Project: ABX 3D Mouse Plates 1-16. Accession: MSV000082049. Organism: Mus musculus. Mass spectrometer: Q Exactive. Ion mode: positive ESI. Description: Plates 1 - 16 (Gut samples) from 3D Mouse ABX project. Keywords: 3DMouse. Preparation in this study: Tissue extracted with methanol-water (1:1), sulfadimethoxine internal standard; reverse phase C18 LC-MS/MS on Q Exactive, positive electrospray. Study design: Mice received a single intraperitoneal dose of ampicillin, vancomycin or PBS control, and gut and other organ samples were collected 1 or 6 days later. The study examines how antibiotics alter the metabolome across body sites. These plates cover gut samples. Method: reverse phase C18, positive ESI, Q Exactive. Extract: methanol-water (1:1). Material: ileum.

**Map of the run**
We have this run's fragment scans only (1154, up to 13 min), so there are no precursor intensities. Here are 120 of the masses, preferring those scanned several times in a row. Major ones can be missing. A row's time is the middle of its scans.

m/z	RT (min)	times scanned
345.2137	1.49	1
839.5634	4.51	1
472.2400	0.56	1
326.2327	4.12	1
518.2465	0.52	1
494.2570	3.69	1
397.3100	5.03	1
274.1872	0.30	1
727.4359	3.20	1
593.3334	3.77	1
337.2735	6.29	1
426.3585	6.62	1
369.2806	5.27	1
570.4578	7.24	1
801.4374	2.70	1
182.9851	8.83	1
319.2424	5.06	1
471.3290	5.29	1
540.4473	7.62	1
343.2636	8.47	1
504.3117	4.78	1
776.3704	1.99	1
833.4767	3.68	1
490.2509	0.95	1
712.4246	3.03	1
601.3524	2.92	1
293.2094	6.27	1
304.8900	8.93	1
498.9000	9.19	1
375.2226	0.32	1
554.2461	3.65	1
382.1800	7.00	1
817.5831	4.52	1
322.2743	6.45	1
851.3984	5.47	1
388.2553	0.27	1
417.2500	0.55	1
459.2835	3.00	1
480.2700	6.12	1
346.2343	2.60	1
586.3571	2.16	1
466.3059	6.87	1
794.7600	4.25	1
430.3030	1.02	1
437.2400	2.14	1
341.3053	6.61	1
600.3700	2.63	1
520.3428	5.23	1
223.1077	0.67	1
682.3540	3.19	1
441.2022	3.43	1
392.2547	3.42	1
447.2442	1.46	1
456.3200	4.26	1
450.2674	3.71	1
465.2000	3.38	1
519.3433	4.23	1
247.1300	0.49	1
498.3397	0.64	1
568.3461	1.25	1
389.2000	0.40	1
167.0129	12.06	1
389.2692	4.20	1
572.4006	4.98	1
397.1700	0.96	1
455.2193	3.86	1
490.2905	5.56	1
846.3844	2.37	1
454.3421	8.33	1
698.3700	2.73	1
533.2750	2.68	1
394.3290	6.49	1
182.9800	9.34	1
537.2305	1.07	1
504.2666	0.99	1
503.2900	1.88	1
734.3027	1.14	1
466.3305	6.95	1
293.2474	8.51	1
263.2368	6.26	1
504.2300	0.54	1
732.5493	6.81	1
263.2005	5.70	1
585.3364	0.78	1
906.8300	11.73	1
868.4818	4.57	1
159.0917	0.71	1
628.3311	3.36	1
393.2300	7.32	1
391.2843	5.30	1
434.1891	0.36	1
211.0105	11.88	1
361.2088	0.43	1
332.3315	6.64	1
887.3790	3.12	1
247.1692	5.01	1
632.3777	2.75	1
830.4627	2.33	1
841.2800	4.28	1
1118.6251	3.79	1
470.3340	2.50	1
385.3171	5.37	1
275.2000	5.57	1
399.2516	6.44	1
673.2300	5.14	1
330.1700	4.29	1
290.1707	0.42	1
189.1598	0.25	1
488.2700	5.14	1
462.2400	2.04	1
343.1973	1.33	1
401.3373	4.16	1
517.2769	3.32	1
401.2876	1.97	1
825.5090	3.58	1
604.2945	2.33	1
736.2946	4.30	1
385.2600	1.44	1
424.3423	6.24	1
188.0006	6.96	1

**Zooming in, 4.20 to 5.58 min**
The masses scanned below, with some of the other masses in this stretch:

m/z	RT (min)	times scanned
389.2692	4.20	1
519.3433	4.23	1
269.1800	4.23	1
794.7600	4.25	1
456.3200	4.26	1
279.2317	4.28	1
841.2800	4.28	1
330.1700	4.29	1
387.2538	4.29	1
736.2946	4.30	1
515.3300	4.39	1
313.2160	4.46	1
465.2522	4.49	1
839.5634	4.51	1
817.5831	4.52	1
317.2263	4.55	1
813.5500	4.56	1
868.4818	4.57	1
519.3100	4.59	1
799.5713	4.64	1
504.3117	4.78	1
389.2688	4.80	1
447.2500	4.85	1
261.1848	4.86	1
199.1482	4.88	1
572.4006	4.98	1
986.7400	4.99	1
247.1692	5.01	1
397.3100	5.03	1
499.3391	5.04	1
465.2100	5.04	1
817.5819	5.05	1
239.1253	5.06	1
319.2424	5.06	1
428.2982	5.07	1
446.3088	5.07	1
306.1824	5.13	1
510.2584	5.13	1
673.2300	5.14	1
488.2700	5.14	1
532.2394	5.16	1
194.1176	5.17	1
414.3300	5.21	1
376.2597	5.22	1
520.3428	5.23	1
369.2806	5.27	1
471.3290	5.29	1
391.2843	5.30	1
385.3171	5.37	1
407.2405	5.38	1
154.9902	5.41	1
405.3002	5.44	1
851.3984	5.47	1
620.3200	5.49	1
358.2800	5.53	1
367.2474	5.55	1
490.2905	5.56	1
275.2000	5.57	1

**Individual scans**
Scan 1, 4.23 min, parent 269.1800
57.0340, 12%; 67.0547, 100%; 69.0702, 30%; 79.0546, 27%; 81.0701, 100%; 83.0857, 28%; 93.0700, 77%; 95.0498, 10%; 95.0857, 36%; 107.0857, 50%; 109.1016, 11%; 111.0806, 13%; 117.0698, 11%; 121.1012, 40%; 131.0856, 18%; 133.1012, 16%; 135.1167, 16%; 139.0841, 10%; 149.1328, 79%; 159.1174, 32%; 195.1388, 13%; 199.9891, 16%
By mass alone: 149.1328 C11H17+, 109.1016 C8H13+, 107.0857 C8H11+, 95.0857 C7H11+, 93.0700 C7H9+, 83.0857 C6H11+, 81.0701 C6H9+, 79.0546 C6H7+, 69.0702 C5H9+, 67.0547 C5H7+, 57.0340 C3H5O+.

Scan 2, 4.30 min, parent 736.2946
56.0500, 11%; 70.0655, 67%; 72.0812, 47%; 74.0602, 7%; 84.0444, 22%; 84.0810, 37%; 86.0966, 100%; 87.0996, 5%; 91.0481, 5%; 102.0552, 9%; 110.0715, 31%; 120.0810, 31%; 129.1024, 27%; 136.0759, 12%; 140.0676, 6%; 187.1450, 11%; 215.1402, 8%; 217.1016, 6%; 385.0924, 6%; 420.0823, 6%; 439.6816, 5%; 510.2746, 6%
By mass alone: 136.0759 C8H10NO+, 120.0810 C8H10N+, 110.0715 C5H8N3+, 102.0552 C4H8NO2+, 86.0966 C5H12N+, 84.0810 C5H10N+, 84.0444 C4H6NO+, 74.0602 C3H8NO+, 72.0812 C4H10N+, 70.0655 C4H8N+, 56.0500 C3H6N+. Commonly read as 120.0810 (phenylalanine immonium), 110.0715 (histidine immonium), 86.0966 (leucine or isoleucine immonium), though other structures fit.

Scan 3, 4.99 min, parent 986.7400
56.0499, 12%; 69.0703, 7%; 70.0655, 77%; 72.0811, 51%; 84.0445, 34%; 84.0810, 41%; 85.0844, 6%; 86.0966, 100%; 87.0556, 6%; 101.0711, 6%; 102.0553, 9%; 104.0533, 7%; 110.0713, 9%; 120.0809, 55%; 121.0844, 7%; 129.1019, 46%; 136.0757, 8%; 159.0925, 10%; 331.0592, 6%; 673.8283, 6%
By mass alone: 159.0925 C10H11N2+, 136.0757 C8H10NO+, 120.0809 C8H10N+, 110.0713 C5H8N3+, 102.0553 C4H8NO2+, 101.0711 C4H9N2O+, 87.0556 C3H7N2O+, 86.0966 C5H12N+, 84.0810 C5H10N+, 84.0445 C4H6NO+, 72.0811 C4H10N+, 70.0655 C4H8N+, 69.0703 C5H9+, 56.0499 C3H6N+. Commonly read as 120.0809 (phenylalanine immonium), 86.0966 (leucine or isoleucine immonium), 84.0810 (lysine or pipecolate immonium), though other structures fit.

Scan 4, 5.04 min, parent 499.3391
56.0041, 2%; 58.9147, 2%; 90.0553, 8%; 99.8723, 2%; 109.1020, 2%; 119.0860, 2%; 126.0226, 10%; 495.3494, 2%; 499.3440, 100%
By mass alone: 119.0860 C9H11+, 109.1020 C8H13+, 90.0553 C3H8NO2+.

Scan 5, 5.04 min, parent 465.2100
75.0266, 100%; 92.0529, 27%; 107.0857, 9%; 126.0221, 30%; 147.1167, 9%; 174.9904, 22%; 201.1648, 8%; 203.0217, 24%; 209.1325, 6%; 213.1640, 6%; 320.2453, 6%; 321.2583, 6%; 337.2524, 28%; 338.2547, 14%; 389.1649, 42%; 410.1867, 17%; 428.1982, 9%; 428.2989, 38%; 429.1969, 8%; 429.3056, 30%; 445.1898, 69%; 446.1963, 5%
By mass alone: 147.1167 C11H15+, 107.0857 C8H11+.

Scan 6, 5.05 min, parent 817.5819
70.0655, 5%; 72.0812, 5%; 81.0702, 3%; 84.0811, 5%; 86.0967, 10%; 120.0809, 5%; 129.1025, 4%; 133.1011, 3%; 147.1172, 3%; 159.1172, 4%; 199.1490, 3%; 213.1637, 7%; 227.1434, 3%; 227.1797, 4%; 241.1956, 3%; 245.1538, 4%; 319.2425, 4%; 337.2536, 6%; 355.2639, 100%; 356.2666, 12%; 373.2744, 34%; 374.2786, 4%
By mass alone: 86.0967 C5H12N+, 84.0811 C5H10N+, 72.0812 C4H10N+, 70.0655 C4H8N+.

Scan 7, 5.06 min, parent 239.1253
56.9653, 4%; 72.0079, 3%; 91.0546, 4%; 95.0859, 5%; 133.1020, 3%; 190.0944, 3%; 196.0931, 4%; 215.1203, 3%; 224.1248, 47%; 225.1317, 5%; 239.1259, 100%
By mass alone: 95.0859 C7H11+.

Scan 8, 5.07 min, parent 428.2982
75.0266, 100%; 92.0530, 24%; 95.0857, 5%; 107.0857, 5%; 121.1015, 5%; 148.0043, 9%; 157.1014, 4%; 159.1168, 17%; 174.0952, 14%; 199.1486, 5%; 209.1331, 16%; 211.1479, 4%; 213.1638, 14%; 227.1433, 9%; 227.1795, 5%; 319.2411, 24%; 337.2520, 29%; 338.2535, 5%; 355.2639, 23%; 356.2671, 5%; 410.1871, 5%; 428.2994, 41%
Best ion formula, uncertain: C27H42NOS+. Estimated probability 0.51.
Ranked candidates for C27H45NO3S [M+H-2H2O]+: CSCCNC(=O)CCC(C)C1CCC2C3C=CC4CC(O)CCC4(C)C3CC(O)C12C (in silico) 0.19 | something else 0.81
Fragment ions: 428.2994: C27H42NOS+ precursor | 337.2520: C24H33O+ (loss of C3H9NS) | 227.1795: C17H23+ | 227.1433: C16H19O+ | 213.1638: C16H21+ | 211.1479: C16H19+ | 209.1331: C16H17+ | 199.1486: C15H19+ | 174.0952: C8H16NOS+ | 159.1168: C12H15+ | 157.1014: C12H13+ | 121.1015: C9H13+ | 107.0857: C8H11+ | 95.0857: C7H11+ | 92.0530: C3H10NS+ | 75.0266: C3H7S+

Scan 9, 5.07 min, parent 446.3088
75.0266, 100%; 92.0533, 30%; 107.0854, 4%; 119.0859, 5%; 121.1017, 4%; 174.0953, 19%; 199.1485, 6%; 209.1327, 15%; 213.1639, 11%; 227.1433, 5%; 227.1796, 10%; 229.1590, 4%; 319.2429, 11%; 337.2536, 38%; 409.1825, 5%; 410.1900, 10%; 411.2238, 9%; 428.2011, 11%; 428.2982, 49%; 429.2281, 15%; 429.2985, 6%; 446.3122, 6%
Tentatively CSCCNC(=O)CCC(C)C1CCC2C3C(O)CC4CC(O)CCC4(C)C3CC(O)C12C (C27H47NO4S, [M+H-2H2O]+). Estimated probability 0.64.
Ranked candidates for C27H47NO4S [M+H-2H2O]+: CSCCNC(=O)CCC(C)C1CCC2C3C(O)CC4CC(O)CCC4(C)C3CC(O)C12C 0.64 | something else 0.36
Fragment ions: 446.3122: C27H44NO2S+ precursor | 428.2982: C27H42NOS+ (loss of H2O) | 337.2536: C24H33O+ | 319.2429: C24H31+ | 229.1590: C16H21O+ | 227.1796: C17H23+ | 227.1433: C16H19O+ | 213.1639: C16H21+ | 209.1327: C16H17+ | 199.1485: C15H19+ | 174.0953: C8H16NOS+ | 121.1017: C9H13+ | 119.0859: C9H11+ | 107.0854: C8H11+ | 92.0533: C3H10NS+ | 75.0266: C3H7S+

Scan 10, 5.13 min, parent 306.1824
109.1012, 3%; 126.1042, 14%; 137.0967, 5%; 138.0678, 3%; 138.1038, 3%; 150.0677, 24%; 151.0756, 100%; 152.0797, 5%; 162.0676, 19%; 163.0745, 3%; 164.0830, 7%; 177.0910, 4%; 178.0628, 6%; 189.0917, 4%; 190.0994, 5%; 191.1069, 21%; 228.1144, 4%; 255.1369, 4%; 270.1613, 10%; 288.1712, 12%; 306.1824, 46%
Formula candidates: C16H24N3O3+ 0.63. If right, neutral C16H23N3O3, [M+H]+. Under C16H24N3O3+: peaks explained: 288.1712 C16H22N3O2+, 270.1613 C16H20N3O+, 228.1144 C13H14N3O+, 191.1069 C12H15O2+, 189.0917 C12H13O2+, 164.0830 C8H10N3O+, 151.0756 C9H11O2+, 137.0967 C9H13O+. Mass differences fit H2O to 288.1712, 2 H2O to 270.1613.

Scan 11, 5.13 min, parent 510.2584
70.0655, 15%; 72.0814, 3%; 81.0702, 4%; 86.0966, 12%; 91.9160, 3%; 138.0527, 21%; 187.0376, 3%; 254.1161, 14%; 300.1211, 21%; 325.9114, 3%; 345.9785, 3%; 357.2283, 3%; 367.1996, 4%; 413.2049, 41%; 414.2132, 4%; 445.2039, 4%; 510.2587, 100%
Likely formula C26H37N3O6 ([M+Na]+, ion C26H37N3NaO6+). Estimated probability 0.76.
Fragment ions: 510.2587: C26H37N3NaO6+ precursor | 413.2049: C21H30N2NaO5+ (loss of C5H7NO) | 367.1996: C20H28N2NaO3+ | 357.2283: C19H33O6+ | 300.1211: C15H19NNaO4+ | 254.1161: C14H17NNaO2+ | 138.0527: C5H9NNaO2+ | 86.0966: C5H12N+ | 81.0702: C6H9+ | 72.0814: C4H10N+ | 70.0655: C4H8N+

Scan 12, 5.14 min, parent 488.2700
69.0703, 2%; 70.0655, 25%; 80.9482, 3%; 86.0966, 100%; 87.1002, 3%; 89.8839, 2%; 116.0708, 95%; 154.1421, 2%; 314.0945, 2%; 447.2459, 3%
Formula candidates: C20H42NO12+ 0.85. By mass alone: 116.0708 C5H10NO2+, 86.0966 C5H12N+, 70.0655 C4H8N+. Commonly read as 86.0966 (leucine or isoleucine immonium), 70.0655 (proline immonium), though other structures fit.

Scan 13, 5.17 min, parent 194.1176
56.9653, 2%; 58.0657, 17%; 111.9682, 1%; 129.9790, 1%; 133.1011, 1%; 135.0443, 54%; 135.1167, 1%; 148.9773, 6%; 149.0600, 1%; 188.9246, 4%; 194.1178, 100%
Tentatively (4-carboxyphenyl)methyl-trimethylazanium, C[N+](C)(C)Cc1ccc(C(=O)O)cc1 (C11H16NO2, [M]+). Estimated probability 0.56.
Ranked candidates for C11H16NO2 [M]+: (4-carboxyphenyl)methyl-trimethylazanium, C[N+](C)(C)Cc1ccc(C(=O)O)cc1 0.56 | (3-carboxyphenyl)methyl-trimethylazanium, C[N+](C)(C)Cc1cccc(C(=O)O)c1 0.06 | something else 0.38
Fragment ions: 194.1178: C11H16NO2+ precursor | 135.0443: C8H7O2+ (loss of C3H9N) | 58.0657: C3H8N+

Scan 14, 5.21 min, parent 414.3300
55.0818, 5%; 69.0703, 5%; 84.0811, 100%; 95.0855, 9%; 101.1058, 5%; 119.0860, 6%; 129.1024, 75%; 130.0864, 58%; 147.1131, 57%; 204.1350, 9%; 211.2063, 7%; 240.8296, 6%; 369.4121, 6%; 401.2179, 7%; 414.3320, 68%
By mass alone: 147.1131 C6H15N2O2+, 130.0864 C6H12NO2+, 119.0860 C9H11+, 95.0855 C7H11+, 84.0811 C5H10N+, 69.0703 C5H9+. Commonly read as 84.0811 (lysine or pipecolate immonium), though other structures fit.

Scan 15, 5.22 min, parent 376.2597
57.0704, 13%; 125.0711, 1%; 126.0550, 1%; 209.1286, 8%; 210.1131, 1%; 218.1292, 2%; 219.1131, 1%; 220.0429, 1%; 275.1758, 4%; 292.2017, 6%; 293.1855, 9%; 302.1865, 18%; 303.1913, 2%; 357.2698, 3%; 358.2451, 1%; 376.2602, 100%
Likely CC(C)(C)C(=O)Nc1cc(NC(=O)C(C)(C)C)cc(NC(=O)C(C)(C)C)c1 (C21H33N3O3, [M+H]+). Estimated probability 0.74. Likely class: Benzene and substituted derivatives.
Ranked candidates for C21H33N3O3 [M+H]+: CC(C)(C)C(=O)Nc1cc(NC(=O)C(C)(C)C)cc(NC(=O)C(C)(C)C)c1 0.74 | something else 0.26
Fragment ions: 376.2602: C21H34N3O3+ precursor | 302.1865: C17H24N3O2+ (loss of C4H10O) | 293.1855: C16H25N2O3+ (loss of C5H9N) | 292.2017: C16H26N3O2+ (piece *Nc1cc(NC(=O)C(C)(C)C)cc(NC(=O)C(C)(C)C)c1) | 275.1758: C16H23N2O2+ (piece *c1cc(NC(=O)C(C)(C)C)cc(NC(=O)C(C)(C)C)c1) | 219.1131: C12H15N2O2+ | 218.1292: C12H16N3O+ | 209.1286: C11H17N2O2+ | 57.0704: C4H9+ (piece *C(C)(C)C)

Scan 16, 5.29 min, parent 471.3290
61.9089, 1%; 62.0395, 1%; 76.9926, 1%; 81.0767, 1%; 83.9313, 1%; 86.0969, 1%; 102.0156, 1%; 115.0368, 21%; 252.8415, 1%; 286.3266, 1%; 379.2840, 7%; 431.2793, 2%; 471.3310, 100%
Likely formula C24H48O7 ([M+Na]+, ion C24H48NaO7+). This scan alone may not settle the call. Estimated probability 0.87.
Fragment ions: 471.3310: C24H48NaO7+ precursor | 115.0368: C3H8NaO3+

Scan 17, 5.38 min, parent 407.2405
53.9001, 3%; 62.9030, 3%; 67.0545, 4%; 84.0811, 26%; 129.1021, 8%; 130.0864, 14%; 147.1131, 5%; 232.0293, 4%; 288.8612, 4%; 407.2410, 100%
Formula candidates: C19H31N6O4+ 0.12. By mass alone: 147.1131 C6H15N2O2+, 130.0864 C6H12NO2+, 84.0811 C5H10N+, 67.0545 C5H7+. Commonly read as 84.0811 (lysine or pipecolate immonium), though other structures fit.

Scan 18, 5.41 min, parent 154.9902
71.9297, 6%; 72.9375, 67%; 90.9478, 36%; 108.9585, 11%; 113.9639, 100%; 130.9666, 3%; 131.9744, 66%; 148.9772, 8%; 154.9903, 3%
Likely inorganic or metal-containing ion. Estimated probability 0.80.

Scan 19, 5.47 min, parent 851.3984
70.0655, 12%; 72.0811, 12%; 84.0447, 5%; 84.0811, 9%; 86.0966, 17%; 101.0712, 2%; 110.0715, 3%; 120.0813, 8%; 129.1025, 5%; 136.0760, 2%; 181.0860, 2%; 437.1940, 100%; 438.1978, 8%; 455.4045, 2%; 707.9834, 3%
By mass alone: 120.0813 C8H10N+, 86.0966 C5H12N+, 84.0811 C5H10N+, 84.0447 C4H6NO+, 72.0811 C4H10N+, 70.0655 C4H8N+. Commonly read as 86.0966 (leucine or isoleucine immonium), though other structures fit.

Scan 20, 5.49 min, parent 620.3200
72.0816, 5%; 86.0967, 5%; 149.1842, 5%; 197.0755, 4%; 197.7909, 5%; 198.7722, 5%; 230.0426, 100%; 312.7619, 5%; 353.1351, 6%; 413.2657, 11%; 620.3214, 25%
Formula candidates: C29H51NO11P+ 0.47; C34H47NNaO8+ 0.10.

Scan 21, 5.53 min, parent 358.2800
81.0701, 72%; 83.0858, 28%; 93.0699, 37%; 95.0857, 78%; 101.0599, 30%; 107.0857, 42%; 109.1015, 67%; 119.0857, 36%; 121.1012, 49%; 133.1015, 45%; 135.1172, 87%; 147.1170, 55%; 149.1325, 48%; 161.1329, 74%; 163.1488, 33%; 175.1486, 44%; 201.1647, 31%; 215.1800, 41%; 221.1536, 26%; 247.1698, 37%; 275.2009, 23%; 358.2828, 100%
By mass alone: 149.1325 C11H17+, 147.1170 C11H15+, 135.1172 C10H15+, 133.1015 C10H13+, 121.1012 C9H13+, 119.0857 C9H11+, 109.1015 C8H13+, 107.0857 C8H11+, 101.0599 C5H9O2+, 95.0857 C7H11+, 93.0699 C7H9+, 83.0858 C6H11+, 81.0701 C6H9+.

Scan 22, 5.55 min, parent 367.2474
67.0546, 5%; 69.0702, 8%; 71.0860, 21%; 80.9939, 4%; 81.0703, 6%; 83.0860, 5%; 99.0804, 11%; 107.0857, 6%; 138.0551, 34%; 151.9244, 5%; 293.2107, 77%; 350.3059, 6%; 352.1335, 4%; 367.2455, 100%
By mass alone: 138.0551 C7H8NO2+, 107.0857 C8H11+, 99.0804 C6H11O+, 83.0860 C6H11+, 81.0703 C6H9+, 71.0860 C5H11+, 69.0702 C5H9+, 67.0546 C5H7+.

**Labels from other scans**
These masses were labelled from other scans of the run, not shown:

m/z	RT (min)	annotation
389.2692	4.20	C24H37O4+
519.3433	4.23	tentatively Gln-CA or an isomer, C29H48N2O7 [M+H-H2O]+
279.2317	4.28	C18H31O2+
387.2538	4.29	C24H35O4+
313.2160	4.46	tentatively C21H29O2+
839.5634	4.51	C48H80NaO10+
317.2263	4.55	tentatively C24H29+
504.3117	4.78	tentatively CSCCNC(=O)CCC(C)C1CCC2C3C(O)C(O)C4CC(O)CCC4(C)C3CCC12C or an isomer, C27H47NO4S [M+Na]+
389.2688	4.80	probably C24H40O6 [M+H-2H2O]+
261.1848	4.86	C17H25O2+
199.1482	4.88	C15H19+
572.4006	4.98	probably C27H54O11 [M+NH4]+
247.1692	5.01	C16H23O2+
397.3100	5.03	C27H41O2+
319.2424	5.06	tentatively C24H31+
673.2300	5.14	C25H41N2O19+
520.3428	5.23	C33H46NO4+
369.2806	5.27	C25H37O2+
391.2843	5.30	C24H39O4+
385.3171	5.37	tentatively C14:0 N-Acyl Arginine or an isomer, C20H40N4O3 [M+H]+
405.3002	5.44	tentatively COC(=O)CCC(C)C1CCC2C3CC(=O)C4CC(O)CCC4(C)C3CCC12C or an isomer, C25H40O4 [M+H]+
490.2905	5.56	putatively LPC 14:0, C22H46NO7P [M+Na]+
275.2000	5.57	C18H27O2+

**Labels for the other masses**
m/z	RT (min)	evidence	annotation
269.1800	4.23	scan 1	unlabelled
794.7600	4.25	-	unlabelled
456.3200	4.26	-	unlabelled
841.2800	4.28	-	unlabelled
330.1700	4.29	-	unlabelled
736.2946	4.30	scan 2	unlabelled
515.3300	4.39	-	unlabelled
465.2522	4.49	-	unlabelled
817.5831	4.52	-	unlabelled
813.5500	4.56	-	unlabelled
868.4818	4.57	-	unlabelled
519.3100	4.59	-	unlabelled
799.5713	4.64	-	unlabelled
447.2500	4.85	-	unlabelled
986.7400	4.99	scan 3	unlabelled
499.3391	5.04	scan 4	unlabelled
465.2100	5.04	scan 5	unlabelled
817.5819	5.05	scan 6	unlabelled
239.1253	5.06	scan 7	unlabelled
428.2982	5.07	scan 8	tentatively C27H42NOS+
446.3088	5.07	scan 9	tentatively CSCCNC(=O)CCC(C)C1CCC2C3C(O)CC4CC(O)CCC4(C)C3CC(O)C12C, C27H47NO4S [M+H-2H2O]+
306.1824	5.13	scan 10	unlabelled
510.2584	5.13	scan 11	probably C26H37N3O6 [M+Na]+
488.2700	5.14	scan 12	unlabelled
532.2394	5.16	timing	probably [M+2Na-H]+ of the molecule that gives 510.2584 (C26H37N3O6)
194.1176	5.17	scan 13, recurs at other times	tentatively (4-carboxyphenyl)methyl-trimethylazanium, C11H16NO2 [M]+, usually a lab contaminant (perhaps background, or a peak's tail)
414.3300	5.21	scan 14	unlabelled
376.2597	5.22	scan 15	likely CC(C)(C)C(=O)Nc1cc(NC(=O)C(C)(C)C)cc(NC(=O)C(C)(C)C)c1, C21H33N3O3 [M+H]+, usually a lab contaminant
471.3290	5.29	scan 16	probably C24H48O7 [M+Na]+
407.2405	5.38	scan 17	unlabelled
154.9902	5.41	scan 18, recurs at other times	probably an inorganic or metal-containing ion (perhaps background, or a peak's tail)
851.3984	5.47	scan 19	unlabelled
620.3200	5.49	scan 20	unlabelled
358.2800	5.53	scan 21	unlabelled
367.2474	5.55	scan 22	unlabelled

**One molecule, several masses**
- At 5.13 min, 2 masses probably come from one molecule, C26H37N3O6: 510.2584 [M+Na]+ and 532.2394 [M+2Na-H]+.